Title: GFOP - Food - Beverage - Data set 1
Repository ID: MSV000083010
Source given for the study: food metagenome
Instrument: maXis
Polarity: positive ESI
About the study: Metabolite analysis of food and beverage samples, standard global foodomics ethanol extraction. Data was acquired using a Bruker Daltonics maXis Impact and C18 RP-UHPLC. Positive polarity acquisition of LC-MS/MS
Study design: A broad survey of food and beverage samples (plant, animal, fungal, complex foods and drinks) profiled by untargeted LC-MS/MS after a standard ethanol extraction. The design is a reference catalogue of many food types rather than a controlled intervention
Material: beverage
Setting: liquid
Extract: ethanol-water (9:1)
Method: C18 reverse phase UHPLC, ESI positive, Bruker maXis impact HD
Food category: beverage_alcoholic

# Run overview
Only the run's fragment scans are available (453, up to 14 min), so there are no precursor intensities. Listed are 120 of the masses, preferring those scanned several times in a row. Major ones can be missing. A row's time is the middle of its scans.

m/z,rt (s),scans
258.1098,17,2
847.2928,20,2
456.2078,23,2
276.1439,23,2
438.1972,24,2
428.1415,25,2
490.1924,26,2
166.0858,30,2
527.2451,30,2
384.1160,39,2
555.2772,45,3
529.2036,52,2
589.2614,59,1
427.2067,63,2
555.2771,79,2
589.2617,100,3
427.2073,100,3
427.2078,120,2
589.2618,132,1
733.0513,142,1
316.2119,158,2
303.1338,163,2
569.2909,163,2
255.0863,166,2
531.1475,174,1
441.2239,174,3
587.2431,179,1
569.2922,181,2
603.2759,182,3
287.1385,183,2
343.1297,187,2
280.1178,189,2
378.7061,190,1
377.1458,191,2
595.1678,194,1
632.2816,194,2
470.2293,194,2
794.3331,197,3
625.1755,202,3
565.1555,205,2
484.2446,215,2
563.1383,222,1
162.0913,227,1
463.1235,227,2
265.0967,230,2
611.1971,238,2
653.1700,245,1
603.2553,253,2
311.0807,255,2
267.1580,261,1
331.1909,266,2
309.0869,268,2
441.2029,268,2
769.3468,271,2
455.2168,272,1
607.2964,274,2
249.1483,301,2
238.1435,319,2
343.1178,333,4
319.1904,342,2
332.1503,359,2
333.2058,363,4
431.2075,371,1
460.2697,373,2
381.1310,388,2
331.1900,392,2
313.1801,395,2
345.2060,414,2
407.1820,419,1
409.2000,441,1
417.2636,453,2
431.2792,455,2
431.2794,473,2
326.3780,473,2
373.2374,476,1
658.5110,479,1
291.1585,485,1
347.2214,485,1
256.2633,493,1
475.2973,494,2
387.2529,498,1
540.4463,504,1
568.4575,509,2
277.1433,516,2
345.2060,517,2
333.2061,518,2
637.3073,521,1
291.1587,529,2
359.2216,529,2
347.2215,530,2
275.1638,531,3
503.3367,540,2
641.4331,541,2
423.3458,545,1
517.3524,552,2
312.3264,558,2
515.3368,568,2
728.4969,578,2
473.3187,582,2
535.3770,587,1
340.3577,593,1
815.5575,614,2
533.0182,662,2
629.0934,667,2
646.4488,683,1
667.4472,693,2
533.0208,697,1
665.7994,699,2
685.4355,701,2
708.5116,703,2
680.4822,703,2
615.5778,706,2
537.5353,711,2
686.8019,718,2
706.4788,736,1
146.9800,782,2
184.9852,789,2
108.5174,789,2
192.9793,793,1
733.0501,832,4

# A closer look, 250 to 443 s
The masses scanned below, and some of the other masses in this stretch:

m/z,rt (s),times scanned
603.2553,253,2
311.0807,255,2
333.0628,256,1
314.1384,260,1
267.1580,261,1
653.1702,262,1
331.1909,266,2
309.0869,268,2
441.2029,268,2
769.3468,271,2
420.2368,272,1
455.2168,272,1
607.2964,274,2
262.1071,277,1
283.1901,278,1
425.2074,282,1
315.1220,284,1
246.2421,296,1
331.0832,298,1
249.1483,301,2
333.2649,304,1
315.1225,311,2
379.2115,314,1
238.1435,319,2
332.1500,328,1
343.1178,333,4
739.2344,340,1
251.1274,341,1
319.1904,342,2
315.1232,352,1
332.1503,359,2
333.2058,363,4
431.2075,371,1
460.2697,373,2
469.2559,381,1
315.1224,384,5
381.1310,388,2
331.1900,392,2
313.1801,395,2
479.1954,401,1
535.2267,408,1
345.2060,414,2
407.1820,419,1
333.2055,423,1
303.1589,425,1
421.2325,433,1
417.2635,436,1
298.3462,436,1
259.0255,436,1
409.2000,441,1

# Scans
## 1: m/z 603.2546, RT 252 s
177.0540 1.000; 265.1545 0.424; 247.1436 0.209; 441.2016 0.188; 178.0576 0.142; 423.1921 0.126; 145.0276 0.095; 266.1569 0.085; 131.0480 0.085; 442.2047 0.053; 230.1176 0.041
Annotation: C30H39N2O11+; most likely C30H38N2O11 as [M+H]+. No structure assigned. Confidence 0.95.
Peak formulas, by exact mass:
441.2016 C24H29N2O6+ loss of C6H10O5
423.1921 C24H27N2O5+ loss of C6H12O6
265.1545 C14H21N2O3+
247.1436 C14H19N2O2+
230.1176 C14H16NO2+
177.0540 C10H9O3+
145.0276 C9H5O2+
131.0480 C9H7O+
Candidates for C30H38N2O11 [M+H]+, with the chance of each:
COc1cc(C=CC(=O)NCCCCNC(=O)C=Cc2ccc(OC3OC(CO)C(O)C(O)C3O)c(OC)c2)ccc1O (in silico), p=0.16
not listed, p=0.84

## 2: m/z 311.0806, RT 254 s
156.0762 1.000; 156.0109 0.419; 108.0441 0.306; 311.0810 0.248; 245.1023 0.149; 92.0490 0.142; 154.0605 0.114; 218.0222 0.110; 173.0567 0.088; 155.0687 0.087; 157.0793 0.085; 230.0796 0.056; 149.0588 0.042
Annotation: [M+H]+ of C12H14N4O4S, probably Sulfadimethoxine, COc1cc(NS(=O)(=O)c2ccc(N)cc2)nc(OC)n1. Confidence 0.79. Class: Benzene and substituted derivatives.
Peak formulas, by exact mass:
311.0810 precursor
245.1023 C12H13N4O2+ loss of H2O2S
218.0222 C6H8N3O4S+ from *S(=O)(=O)Nc1cc(OC)nc(OC)n1
156.0762 C6H10N3O2+ from *Nc1cc(OC)nc(OC)n1
156.0109 C6H6NO2S+ from *S(=O)(=O)c1ccc(N)cc1
154.0605 C6H8N3O2+ from *Nc1cc(OC)nc(OC)n1
149.0588 C9H9O2+ loss of C3H6N4O2S
108.0441 C6H6NO+
92.0490 C6H6N+ from *c1ccc(N)cc1
Candidates for C12H14N4O4S [M+H]+, with the chance of each:
Sulfadimethoxine, COc1cc(NS(=O)(=O)c2ccc(N)cc2)nc(OC)n1, p=0.79
sulphamoprine, COc1cc(OC)nc(NS(=O)(=O)c2ccc(N)cc2)n1, p=0.09
Sulfadoxine, COc1ncnc(NS(=O)(=O)c2ccc(N)cc2)c1OC, p=0.05
not listed, p=0.07

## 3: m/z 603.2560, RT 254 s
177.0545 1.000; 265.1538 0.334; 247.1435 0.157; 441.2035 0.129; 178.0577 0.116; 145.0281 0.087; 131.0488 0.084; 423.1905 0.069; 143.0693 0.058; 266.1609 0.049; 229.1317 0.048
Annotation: C30H39N2O11+; most likely C30H38N2O11 as [M+H]+. No structure assigned. Confidence 0.95.
Peak formulas, by exact mass:
441.2035 C29H29O4+
423.1905 C24H27N2O5+ loss of C6H12O6
265.1538 C14H21N2O3+
247.1435 C14H19N2O2+
177.0545 C10H9O3+
145.0281 C9H5O2+
143.0693 C7H11O3+
131.0488 C9H7O+
Candidates for C30H38N2O11 [M+H]+, with the chance of each:
COc1cc(C=CC(=O)NCCCCNC(=O)C=Cc2ccc(OC3OC(CO)C(O)C(O)C3O)c(OC)c2)ccc1O (in silico), p=0.16
not listed, p=0.84

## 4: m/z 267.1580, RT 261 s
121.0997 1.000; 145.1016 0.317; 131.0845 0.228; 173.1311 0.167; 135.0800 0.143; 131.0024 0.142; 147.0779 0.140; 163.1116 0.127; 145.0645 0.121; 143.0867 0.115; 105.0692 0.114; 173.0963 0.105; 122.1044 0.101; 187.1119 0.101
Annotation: Best ion formula, uncertain: C15H23O4+.

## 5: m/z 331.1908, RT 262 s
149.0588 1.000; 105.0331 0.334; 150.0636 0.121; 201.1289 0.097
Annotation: Composition C20H27O4+; not identified further. Confidence 0.99.
Peak formulas, by exact mass:
149.0588 C9H9O2+ loss of C11H18O2
105.0331 C7H5O+

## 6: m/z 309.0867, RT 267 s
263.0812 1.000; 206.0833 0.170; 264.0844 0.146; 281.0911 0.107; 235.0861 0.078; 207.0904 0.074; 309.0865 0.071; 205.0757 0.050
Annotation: [M+H]+ of C17H12N2O4, probably Flazin, O=C(O)c1cc2c([nH]c3ccccc32)c(-c2ccc(CO)o2)n1. Confidence 0.81.
Peak formulas, by exact mass:
309.0865 precursor
281.0911 C16H13N2O3+ loss of CO
263.0812 C16H11N2O2+ loss of CH2O2
235.0861 C15H11N2O+ loss of C2H2O3
207.0904 C14H11N2+ loss of C3H2O4
206.0833 C14H10N2+•
205.0757 C14H9N2+ loss of C3H4O4
Candidates for C17H12N2O4 [M+H]+, with the chance of each:
Flazin, O=C(O)c1cc2c([nH]c3ccccc32)c(-c2ccc(CO)o2)n1, p=0.81
not listed, p=0.19

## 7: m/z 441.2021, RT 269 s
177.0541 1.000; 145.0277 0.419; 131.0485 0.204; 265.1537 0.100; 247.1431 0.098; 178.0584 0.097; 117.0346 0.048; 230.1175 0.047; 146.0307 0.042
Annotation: Formula C24H28N2O6, ion [M+H]+. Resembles Diferuloyl putrescine (COc1cc(C=CC(=O)NCCCCNC(=O)C=Cc2ccc(O)c(OC)c2)ccc1O) but not peak for peak; possibly an isomer. Class: Benzenoids / Phenols.
Peak formulas, by exact mass:
265.1537 C14H21N2O3+ loss of C10H8O3
177.0541 C10H9O3+
145.0277 C9H5O2+

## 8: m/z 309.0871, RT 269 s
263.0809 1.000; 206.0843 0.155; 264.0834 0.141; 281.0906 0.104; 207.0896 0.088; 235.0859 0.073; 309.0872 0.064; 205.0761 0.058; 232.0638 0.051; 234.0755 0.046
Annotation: [M+H]+ of C17H12N2O4, probably Flazin, O=C(O)c1cc2c([nH]c3ccccc32)c(-c2ccc(CO)o2)n1. Confidence 0.81. Class: Harmala alkaloids.
Peak formulas, by exact mass:
309.0872 precursor
281.0906 C16H13N2O3+ loss of CO
263.0809 C16H11N2O2+ loss of CH2O2
235.0859 C15H11N2O+ loss of C2H2O3
205.0761 C14H9N2+ loss of C3H4O4
Candidates for C17H12N2O4 [M+H]+, with the chance of each:
Flazin, O=C(O)c1cc2c([nH]c3ccccc32)c(-c2ccc(CO)o2)n1, p=0.81
not listed, p=0.19

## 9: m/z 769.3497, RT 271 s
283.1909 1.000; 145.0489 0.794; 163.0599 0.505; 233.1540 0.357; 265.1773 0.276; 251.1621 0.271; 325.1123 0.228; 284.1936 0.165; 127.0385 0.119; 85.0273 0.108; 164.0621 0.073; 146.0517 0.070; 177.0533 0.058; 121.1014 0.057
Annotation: Low-mass fragments fit 127.0385 C6H7O3+, 121.1014 C9H13+.

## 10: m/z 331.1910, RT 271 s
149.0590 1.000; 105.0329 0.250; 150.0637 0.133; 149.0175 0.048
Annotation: Composition C20H27O4+; not identified further. A better scan would help confirm this. Confidence 0.97.
Peak formulas, by exact mass:
149.0590 C9H9O2+ loss of C11H18O2
105.0329 C7H5O+

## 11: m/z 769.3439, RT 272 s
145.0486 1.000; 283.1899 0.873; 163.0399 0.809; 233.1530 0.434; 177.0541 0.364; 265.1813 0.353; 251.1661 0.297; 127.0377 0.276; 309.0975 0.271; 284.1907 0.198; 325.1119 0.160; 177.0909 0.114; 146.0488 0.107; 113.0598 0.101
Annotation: Low-mass fragments fit 113.0598 C6H9O2+.

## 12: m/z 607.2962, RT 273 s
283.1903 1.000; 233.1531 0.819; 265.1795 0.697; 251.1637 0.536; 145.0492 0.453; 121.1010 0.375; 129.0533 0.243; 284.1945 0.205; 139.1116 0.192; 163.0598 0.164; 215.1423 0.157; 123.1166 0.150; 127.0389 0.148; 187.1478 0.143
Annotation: Composition C28H47O14+; not identified further. Confidence 0.91.
Peak formulas, by exact mass:
283.1903 C16H27O4+
265.1795 C16H25O3+
251.1637 C15H23O3+
233.1531 C15H21O2+
215.1423 C15H19O+
187.1478 C14H19+
163.0598 C6H11O5+
145.0492 C6H9O4+
139.1116 C9H15O+
129.0533 C6H9O3+
127.0389 C6H7O3+
123.1166 C9H15+
121.1010 C9H13+

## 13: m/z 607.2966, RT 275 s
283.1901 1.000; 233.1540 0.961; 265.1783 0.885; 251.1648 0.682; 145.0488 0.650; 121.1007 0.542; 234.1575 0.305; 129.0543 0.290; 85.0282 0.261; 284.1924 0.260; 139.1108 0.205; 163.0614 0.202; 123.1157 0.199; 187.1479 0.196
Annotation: C28H47O14+; most likely C28H46O14 as [M+H]+. No structure assigned. Confidence 0.81.
Peak formulas, by exact mass:
283.1901 C16H27O4+
265.1783 C16H25O3+
233.1540 C15H21O2+
187.1479 C14H19+
145.0488 C6H9O4+
139.1108 C9H15O+
129.0543 C6H9O3+
123.1157 C9H15+
121.1007 C9H13+
85.0282 C4H5O2+

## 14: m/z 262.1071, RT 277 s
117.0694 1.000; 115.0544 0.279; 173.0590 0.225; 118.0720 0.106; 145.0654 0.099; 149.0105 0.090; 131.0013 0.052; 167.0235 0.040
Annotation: Composition C14H16NO4+; not identified further. Confidence 0.95.
Peak formulas, by exact mass:
173.0590 C11H9O2+ loss of C3H7NO2
117.0694 C9H9+ loss of C5H7NO4
115.0544 C9H7+ loss of C5H9NO4

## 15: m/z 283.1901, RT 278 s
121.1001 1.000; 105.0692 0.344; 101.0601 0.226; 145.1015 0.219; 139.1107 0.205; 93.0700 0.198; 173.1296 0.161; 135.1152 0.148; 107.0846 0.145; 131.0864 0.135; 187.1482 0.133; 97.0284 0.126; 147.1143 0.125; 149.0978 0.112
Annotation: Composition C16H27O4+; not identified further. Confidence 0.91.
Peak formulas, by exact mass:
187.1482 C14H19+
145.1015 C11H13+
139.1107 C9H15O+ loss of C7H12O3
121.1001 C9H13+ loss of C7H14O4
107.0846 C8H11+ loss of C8H16O4
105.0692 C8H9+ loss of C8H18O4
101.0601 C5H9O2+ loss of C11H18O2
97.0284 C5H5O2+ loss of C11H22O2
93.0700 C7H9+ loss of C9H18O4

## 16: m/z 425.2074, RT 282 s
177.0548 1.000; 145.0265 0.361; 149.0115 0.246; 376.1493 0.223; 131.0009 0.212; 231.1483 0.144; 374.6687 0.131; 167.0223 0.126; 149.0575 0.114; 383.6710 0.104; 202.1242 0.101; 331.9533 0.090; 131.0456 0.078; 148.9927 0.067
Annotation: C24H29N2O5+; most likely C24H28N2O5 as [M+H]+. No structure assigned.

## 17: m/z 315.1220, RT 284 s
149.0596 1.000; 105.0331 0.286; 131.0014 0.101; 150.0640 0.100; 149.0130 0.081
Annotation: [M+H]+ of C18H18O5: Diethylene glycol dibenzoate, O=C(OCCOCCOC(=O)c1ccccc1)c1ccccc1, or an isomer much like it. Confidence 0.94.
Peak formulas, by exact mass:
149.0596 C9H9O2+ loss of C9H10O3
105.0331 C7H5O+
Candidates for C18H18O5 [M+H]+, with the chance of each:
Diethylene glycol dibenzoate, O=C(OCCOCCOC(=O)c1ccccc1)c1ccccc1, p=0.41
not listed, p=0.59

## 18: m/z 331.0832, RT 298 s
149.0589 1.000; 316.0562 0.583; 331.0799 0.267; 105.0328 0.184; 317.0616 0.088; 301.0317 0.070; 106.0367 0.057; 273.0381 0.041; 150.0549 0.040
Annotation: Composition C17H15O7+; not identified further. Confidence 0.99. Class: Flavonoids.
Peak formulas, by exact mass:
331.0799 precursor
316.0562 C16H12O7+•
273.0381 C14H9O6+ loss of C3H6O
149.0589 C9H9O2+ loss of C8H6O5
105.0328 C7H5O+

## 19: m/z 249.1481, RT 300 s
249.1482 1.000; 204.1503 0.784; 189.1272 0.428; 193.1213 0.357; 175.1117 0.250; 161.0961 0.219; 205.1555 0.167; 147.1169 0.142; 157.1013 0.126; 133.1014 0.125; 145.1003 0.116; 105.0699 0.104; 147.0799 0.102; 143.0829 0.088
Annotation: Composition C15H21O3+; not identified further. Confidence 1.00.
Peak formulas, by exact mass:
249.1482 precursor
204.1503 C14H20O+•
193.1213 C12H17O2+ loss of C3H4O
189.1272 C13H17O+ loss of C2H4O2
175.1117 C12H15O+ loss of C3H6O2
161.0961 C11H13O+ loss of C4H8O2
157.1013 C12H13+ loss of C3H8O3
147.1169 C11H15+ loss of C4H6O3
147.0799 C10H11O+ loss of C5H10O2
145.1003 C11H13+ loss of C4H8O3
133.1014 C10H13+ loss of C5H8O3
105.0699 C8H9+ loss of C7H12O3

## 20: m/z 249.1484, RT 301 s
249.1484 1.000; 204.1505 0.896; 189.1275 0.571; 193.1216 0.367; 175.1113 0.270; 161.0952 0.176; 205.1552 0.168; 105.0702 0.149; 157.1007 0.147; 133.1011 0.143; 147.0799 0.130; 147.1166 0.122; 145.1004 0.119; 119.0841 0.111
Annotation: Composition C15H21O3+; not identified further. Confidence 1.00.
Peak formulas, by exact mass:
249.1484 precursor
204.1505 C14H20O+•
193.1216 C12H17O2+ loss of C3H4O
189.1275 C13H17O+ loss of C2H4O2
175.1113 C12H15O+ loss of C3H6O2
161.0952 C11H13O+ loss of C4H8O2
157.1007 C12H13+ loss of C3H8O3
147.1166 C11H15+ loss of C4H6O3
147.0799 C10H11O+ loss of C5H10O2
145.1004 C11H13+ loss of C4H8O3
133.1011 C10H13+ loss of C5H8O3
105.0702 C8H9+ loss of C7H12O3

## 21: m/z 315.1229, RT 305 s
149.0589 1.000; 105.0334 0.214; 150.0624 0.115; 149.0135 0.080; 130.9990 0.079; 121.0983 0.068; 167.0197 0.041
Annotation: [M+H]+ of C18H18O5: Diethylene glycol dibenzoate, O=C(OCCOCCOC(=O)c1ccccc1)c1ccccc1, or an isomer much like it. Confidence 0.94.
Peak formulas, by exact mass:
149.0589 C9H9O2+ loss of C9H10O3
105.0334 C7H5O+
Candidates for C18H18O5 [M+H]+, with the chance of each:
Diethylene glycol dibenzoate, O=C(OCCOCCOC(=O)c1ccccc1)c1ccccc1, p=0.41
not listed, p=0.59

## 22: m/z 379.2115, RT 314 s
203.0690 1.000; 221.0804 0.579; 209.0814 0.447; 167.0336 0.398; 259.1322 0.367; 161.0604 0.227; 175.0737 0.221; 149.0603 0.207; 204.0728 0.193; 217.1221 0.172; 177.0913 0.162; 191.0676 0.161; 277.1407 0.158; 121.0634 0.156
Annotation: C21H31O6+; most likely C21H30O6 as [M+H]+. No structure assigned. Confidence 0.92.
Peak formulas, by exact mass:
259.1322 C16H19O3+ loss of C5H12O3
221.0804 C12H13O4+ loss of C9H18O2
217.1221 C14H17O2+ loss of C7H14O4
203.0690 C12H11O3+ loss of C9H20O3
177.0913 C11H13O2+
167.0336 C8H7O4+
Candidates for C21H30O6 [M+H]+, with the chance of each:
CCC(C)C(=O)C1=C(O)C(O)(CC=C(C)C)C(O)(C(=O)CC=C(C)C)C1=O, p=0.21
CC(C)=CCC1(O)C(=O)C(C(=O)CC(C)C)=C(O)C2=C1OC(C(C)(C)O)C2, p=0.04
not listed, p=0.75

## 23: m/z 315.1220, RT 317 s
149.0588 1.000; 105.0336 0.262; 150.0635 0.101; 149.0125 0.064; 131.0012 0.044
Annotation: [M+H]+ of C18H18O5: Diethylene glycol dibenzoate, O=C(OCCOCCOC(=O)c1ccccc1)c1ccccc1, or an isomer much like it. Confidence 0.94.
Peak formulas, by exact mass:
149.0588 C9H9O2+ loss of C9H10O3
105.0336 C7H5O+
Candidates for C18H18O5 [M+H]+, with the chance of each:
Diethylene glycol dibenzoate, O=C(OCCOCCOC(=O)c1ccccc1)c1ccccc1, p=0.41
not listed, p=0.59

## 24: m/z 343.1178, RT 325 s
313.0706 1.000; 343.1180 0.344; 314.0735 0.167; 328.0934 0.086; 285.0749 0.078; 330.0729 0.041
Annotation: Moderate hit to 6-Demethoxytangeretin, COc1ccc(-c2cc(=O)c3c(OC)cc(OC)c(OC)c3o2)cc1; C19H18O6 as [M+H]+. The formula is firmer than the structure.
Peak formulas, by exact mass:
343.1180 precursor
313.0706 C17H13O6+ loss of C2H6
285.0749 C16H13O5+ loss of C3H6O

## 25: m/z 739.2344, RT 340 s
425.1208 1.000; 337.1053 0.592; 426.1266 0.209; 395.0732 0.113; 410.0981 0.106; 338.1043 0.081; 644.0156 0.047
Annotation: Tentative formulas, best first: C36H39N2O15+ 0.17.

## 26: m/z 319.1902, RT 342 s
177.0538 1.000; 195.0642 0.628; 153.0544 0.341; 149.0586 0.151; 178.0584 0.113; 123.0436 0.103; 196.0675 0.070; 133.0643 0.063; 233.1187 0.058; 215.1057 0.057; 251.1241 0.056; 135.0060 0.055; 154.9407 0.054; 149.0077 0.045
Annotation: C19H27O4+; most likely C19H26O4 as [M+H]+. No structure assigned. Confidence 0.93.
Peak formulas, by exact mass:
215.1057 C14H15O2+ loss of C5H12O2
195.0642 C10H11O4+ loss of C9H16
177.0538 C10H9O3+ loss of C9H18O
153.0544 C8H9O3+ loss of C11H18O
149.0586 C9H9O2+ loss of C10H18O2
133.0643 C9H9O+ loss of C10H18O3
123.0436 C7H7O2+ loss of C12H20O2

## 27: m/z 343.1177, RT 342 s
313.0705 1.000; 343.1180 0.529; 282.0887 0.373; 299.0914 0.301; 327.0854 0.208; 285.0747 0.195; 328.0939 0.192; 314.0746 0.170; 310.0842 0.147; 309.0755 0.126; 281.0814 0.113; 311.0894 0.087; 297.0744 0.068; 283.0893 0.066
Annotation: [M+H]+ of Scutellarein tetramethyl ether (C19H18O6); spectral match. COc1ccc(-c2cc(=O)c3c(OC)c(OC)c(OC)cc3o2)cc1. Class: Phenylpropanoids and polyketides > Flavonoids.
Peak formulas, by exact mass:
343.1180 precursor
328.0939 C18H16O6+•
327.0854 C18H15O6+ loss of CH4
313.0705 C17H13O6+ loss of C2H6
311.0894 C18H15O5+ loss of CH4O
310.0842 C18H14O5+•
309.0755 C18H13O5+
299.0914 C17H15O5+ loss of C2H4O
297.0744 C17H13O5+ loss of C2H6O
285.0747 C16H13O5+ loss of C3H6O
282.0887 C17H14O4+•
281.0814 C17H13O4+ loss of C2H6O2

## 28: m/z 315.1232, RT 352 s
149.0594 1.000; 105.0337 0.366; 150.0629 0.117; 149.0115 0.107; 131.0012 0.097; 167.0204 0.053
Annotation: [M+H]+ of C18H18O5: Diethylene glycol dibenzoate, O=C(OCCOCCOC(=O)c1ccccc1)c1ccccc1, or an isomer much like it. Confidence 0.94.
Peak formulas, by exact mass:
149.0594 C9H9O2+ loss of C9H10O3
105.0337 C7H5O+
Candidates for C18H18O5 [M+H]+, with the chance of each:
Diethylene glycol dibenzoate, O=C(OCCOCCOC(=O)c1ccccc1)c1ccccc1, p=0.41
not listed, p=0.59

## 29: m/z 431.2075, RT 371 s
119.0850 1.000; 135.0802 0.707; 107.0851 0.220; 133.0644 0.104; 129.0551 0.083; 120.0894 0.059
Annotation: Composition C24H31O7+; not identified further. Confidence 0.98.
Peak formulas, by exact mass:
135.0802 C9H11O+
133.0644 C9H9O+
129.0551 C6H9O3+
119.0850 C9H11+
107.0851 C8H11+

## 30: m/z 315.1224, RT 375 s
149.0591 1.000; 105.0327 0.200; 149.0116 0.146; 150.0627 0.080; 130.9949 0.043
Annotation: [M+H]+ of C18H18O5: Diethylene glycol dibenzoate, O=C(OCCOCCOC(=O)c1ccccc1)c1ccccc1, or an isomer much like it. Confidence 0.94.
Peak formulas, by exact mass:
149.0591 C9H9O2+ loss of C9H10O3
105.0327 C7H5O+
Candidates for C18H18O5 [M+H]+, with the chance of each:
Diethylene glycol dibenzoate, O=C(OCCOCCOC(=O)c1ccccc1)c1ccccc1, p=0.41
not listed, p=0.59

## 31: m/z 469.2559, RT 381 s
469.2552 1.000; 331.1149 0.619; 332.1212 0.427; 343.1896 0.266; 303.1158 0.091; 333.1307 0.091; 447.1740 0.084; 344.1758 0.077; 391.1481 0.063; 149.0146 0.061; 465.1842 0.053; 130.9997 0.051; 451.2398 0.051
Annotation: C26H38NaO6+; most likely C26H38O6 as [M+Na]+. No structure assigned. Confidence 0.92.
Peak formulas, by exact mass:
469.2552 precursor
343.1896 C21H27O4+ loss of C5H11NaO2
332.1212 C16H21NaO6+•
331.1149 C16H20NaO6+ loss of C10H18

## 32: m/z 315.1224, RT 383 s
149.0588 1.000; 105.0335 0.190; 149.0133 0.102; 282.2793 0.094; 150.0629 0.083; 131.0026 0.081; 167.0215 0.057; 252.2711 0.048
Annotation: [M+H]+ of C18H18O5: Diethylene glycol dibenzoate, O=C(OCCOCCOC(=O)c1ccccc1)c1ccccc1, or an isomer much like it. Confidence 0.94.
Peak formulas, by exact mass:
149.0588 C9H9O2+ loss of C9H10O3
105.0335 C7H5O+
Candidates for C18H18O5 [M+H]+, with the chance of each:
Diethylene glycol dibenzoate, O=C(OCCOCCOC(=O)c1ccccc1)c1ccccc1, p=0.41
not listed, p=0.59

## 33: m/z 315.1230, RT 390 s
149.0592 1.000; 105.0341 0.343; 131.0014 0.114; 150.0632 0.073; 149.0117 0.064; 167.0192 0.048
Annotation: [M+H]+ of C18H18O5: Diethylene glycol dibenzoate, O=C(OCCOCCOC(=O)c1ccccc1)c1ccccc1, or an isomer much like it. Confidence 0.94.
Peak formulas, by exact mass:
149.0592 C9H9O2+ loss of C9H10O3
105.0341 C7H5O+
Candidates for C18H18O5 [M+H]+, with the chance of each:
Diethylene glycol dibenzoate, O=C(OCCOCCOC(=O)c1ccccc1)c1ccccc1, p=0.41
not listed, p=0.59

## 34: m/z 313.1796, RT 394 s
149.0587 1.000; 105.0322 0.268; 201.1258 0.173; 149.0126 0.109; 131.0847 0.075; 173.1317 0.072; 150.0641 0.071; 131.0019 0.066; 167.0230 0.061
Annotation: C20H25O3+; most likely C20H24O3 as [M+H]+. No structure assigned. Confidence 0.73.
Peak formulas, by exact mass:
201.1258 C14H17O+ loss of C6H8O2
173.1317 C13H17+ loss of C7H8O3
149.0587 C9H9O2+ loss of C11H16O
131.0847 C10H11+ loss of C10H14O3
105.0322 C7H5O+

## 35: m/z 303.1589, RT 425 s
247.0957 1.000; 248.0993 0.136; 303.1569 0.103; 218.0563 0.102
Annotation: C18H23O4+; most likely C18H22O4 as [M+H]+. No structure assigned. Confidence 0.97.
Peak formulas, by exact mass:
303.1569 precursor
247.0957 C14H15O4+ loss of C4H8
218.0563 C12H10O4+•
Candidates for C18H22O4 [M+H]+, with the chance of each:
CCC(C)c1cc(=O)c2c(O)cc(O)c(CC=C(C)C)c2o1, p=0.21
terbucromil, CC(C)(C)c1cc(C(C)(C)C)c2oc(C(=O)O)cc(=O)c2c1, p=0.04
not listed, p=0.75

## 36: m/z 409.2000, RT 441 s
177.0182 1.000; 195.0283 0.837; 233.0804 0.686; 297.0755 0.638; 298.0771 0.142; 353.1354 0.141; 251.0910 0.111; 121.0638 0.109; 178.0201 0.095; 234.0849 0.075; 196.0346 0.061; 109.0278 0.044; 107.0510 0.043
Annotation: [M+H]+ of 6,8-Diprenylnaringenin (C25H28O5); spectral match. CC(C)=CCc1c(O)c(CC=C(C)C)c2c(c1O)C(=O)CC(c1ccc(O)cc1)O2. Compound class: Phenylpropanoids and polyketides > Flavonoids.
Peak formulas, by exact mass:
297.0755 C17H13O5+ loss of C8H16
251.0910 C13H15O5+ loss of C12H14
233.0804 C13H13O4+ loss of C12H16O
195.0283 C9H7O5+
177.0182 C9H5O4+
121.0638 C8H9O+
109.0278 C6H5O2+

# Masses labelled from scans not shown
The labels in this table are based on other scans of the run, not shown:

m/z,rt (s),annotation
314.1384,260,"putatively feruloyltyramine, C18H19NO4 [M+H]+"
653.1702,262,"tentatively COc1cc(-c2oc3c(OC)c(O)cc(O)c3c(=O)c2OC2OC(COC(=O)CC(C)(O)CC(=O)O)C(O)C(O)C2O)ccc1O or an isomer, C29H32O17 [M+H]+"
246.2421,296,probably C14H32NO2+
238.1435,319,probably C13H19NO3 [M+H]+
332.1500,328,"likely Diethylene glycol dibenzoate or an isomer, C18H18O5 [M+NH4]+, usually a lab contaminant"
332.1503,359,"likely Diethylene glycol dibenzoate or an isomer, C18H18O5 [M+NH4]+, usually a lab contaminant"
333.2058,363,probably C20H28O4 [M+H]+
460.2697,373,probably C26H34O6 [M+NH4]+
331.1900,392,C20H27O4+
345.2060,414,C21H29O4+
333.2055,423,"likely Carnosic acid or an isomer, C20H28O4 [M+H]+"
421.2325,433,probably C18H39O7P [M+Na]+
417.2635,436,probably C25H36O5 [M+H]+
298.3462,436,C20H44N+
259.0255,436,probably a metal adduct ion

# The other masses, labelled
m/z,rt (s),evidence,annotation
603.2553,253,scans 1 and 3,probably C30H38N2O11 [M+H]+
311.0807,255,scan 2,"likely Sulfadimethoxine, C12H14N4O4S [M+H]+, often an added standard"
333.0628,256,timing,"probably [M+Na]+ of the molecule that gives 311.0807 (likely Sulfadimethoxine), often an added standard"
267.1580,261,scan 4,tentatively C15H23O4+
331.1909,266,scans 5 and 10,C20H27O4+
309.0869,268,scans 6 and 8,"likely Flazin, C17H12N2O4 [M+H]+"
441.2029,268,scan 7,"tentatively Diferuloyl putrescine or an isomer, C24H28N2O6 [M+H]+"
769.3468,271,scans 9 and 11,no label
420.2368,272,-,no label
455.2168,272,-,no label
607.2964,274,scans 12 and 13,probably C28H46O14 [M+H]+
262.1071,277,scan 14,C14H16NO4+
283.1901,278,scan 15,C16H27O4+
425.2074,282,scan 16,probably C24H28N2O5 [M+H]+
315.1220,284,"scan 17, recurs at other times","Diethylene glycol dibenzoate or an isomer, C18H18O5 [M+H]+, usually a lab contaminant (perhaps background, or a peak's tail)"
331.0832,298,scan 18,C17H15O7+
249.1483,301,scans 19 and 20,C15H21O3+
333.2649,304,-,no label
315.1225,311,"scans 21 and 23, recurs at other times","Diethylene glycol dibenzoate or an isomer, C18H18O5 [M+H]+, usually a lab contaminant (perhaps background, or a peak's tail)"
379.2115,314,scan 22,probably C21H30O6 [M+H]+
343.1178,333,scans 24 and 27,"putatively Scutellarein tetramethyl ether, C19H18O6 [M+H]+"
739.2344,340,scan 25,no label
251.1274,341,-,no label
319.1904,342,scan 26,probably C19H26O4 [M+H]+
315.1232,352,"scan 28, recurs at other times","Diethylene glycol dibenzoate or an isomer, C18H18O5 [M+H]+, usually a lab contaminant (perhaps background, or a peak's tail)"
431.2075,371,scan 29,C24H31O7+
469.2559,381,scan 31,probably C26H38O6 [M+Na]+
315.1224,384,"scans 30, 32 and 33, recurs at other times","Diethylene glycol dibenzoate or an isomer, C18H18O5 [M+H]+, usually a lab contaminant (perhaps background, or a peak's tail)"
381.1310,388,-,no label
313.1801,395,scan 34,probably C20H24O3 [M+H]+
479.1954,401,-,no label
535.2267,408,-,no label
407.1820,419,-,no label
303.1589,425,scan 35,probably C18H22O4 [M+H]+
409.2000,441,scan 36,"putatively 6,8-Diprenylnaringenin, C25H28O5 [M+H]+"

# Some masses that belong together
- At 255 s, 2 masses probably come from one molecule, likely Sulfadimethoxine (C12H14N4O4S), often an added standard: 311.0807 [M+H]+ and 333.0628 [M+Na]+.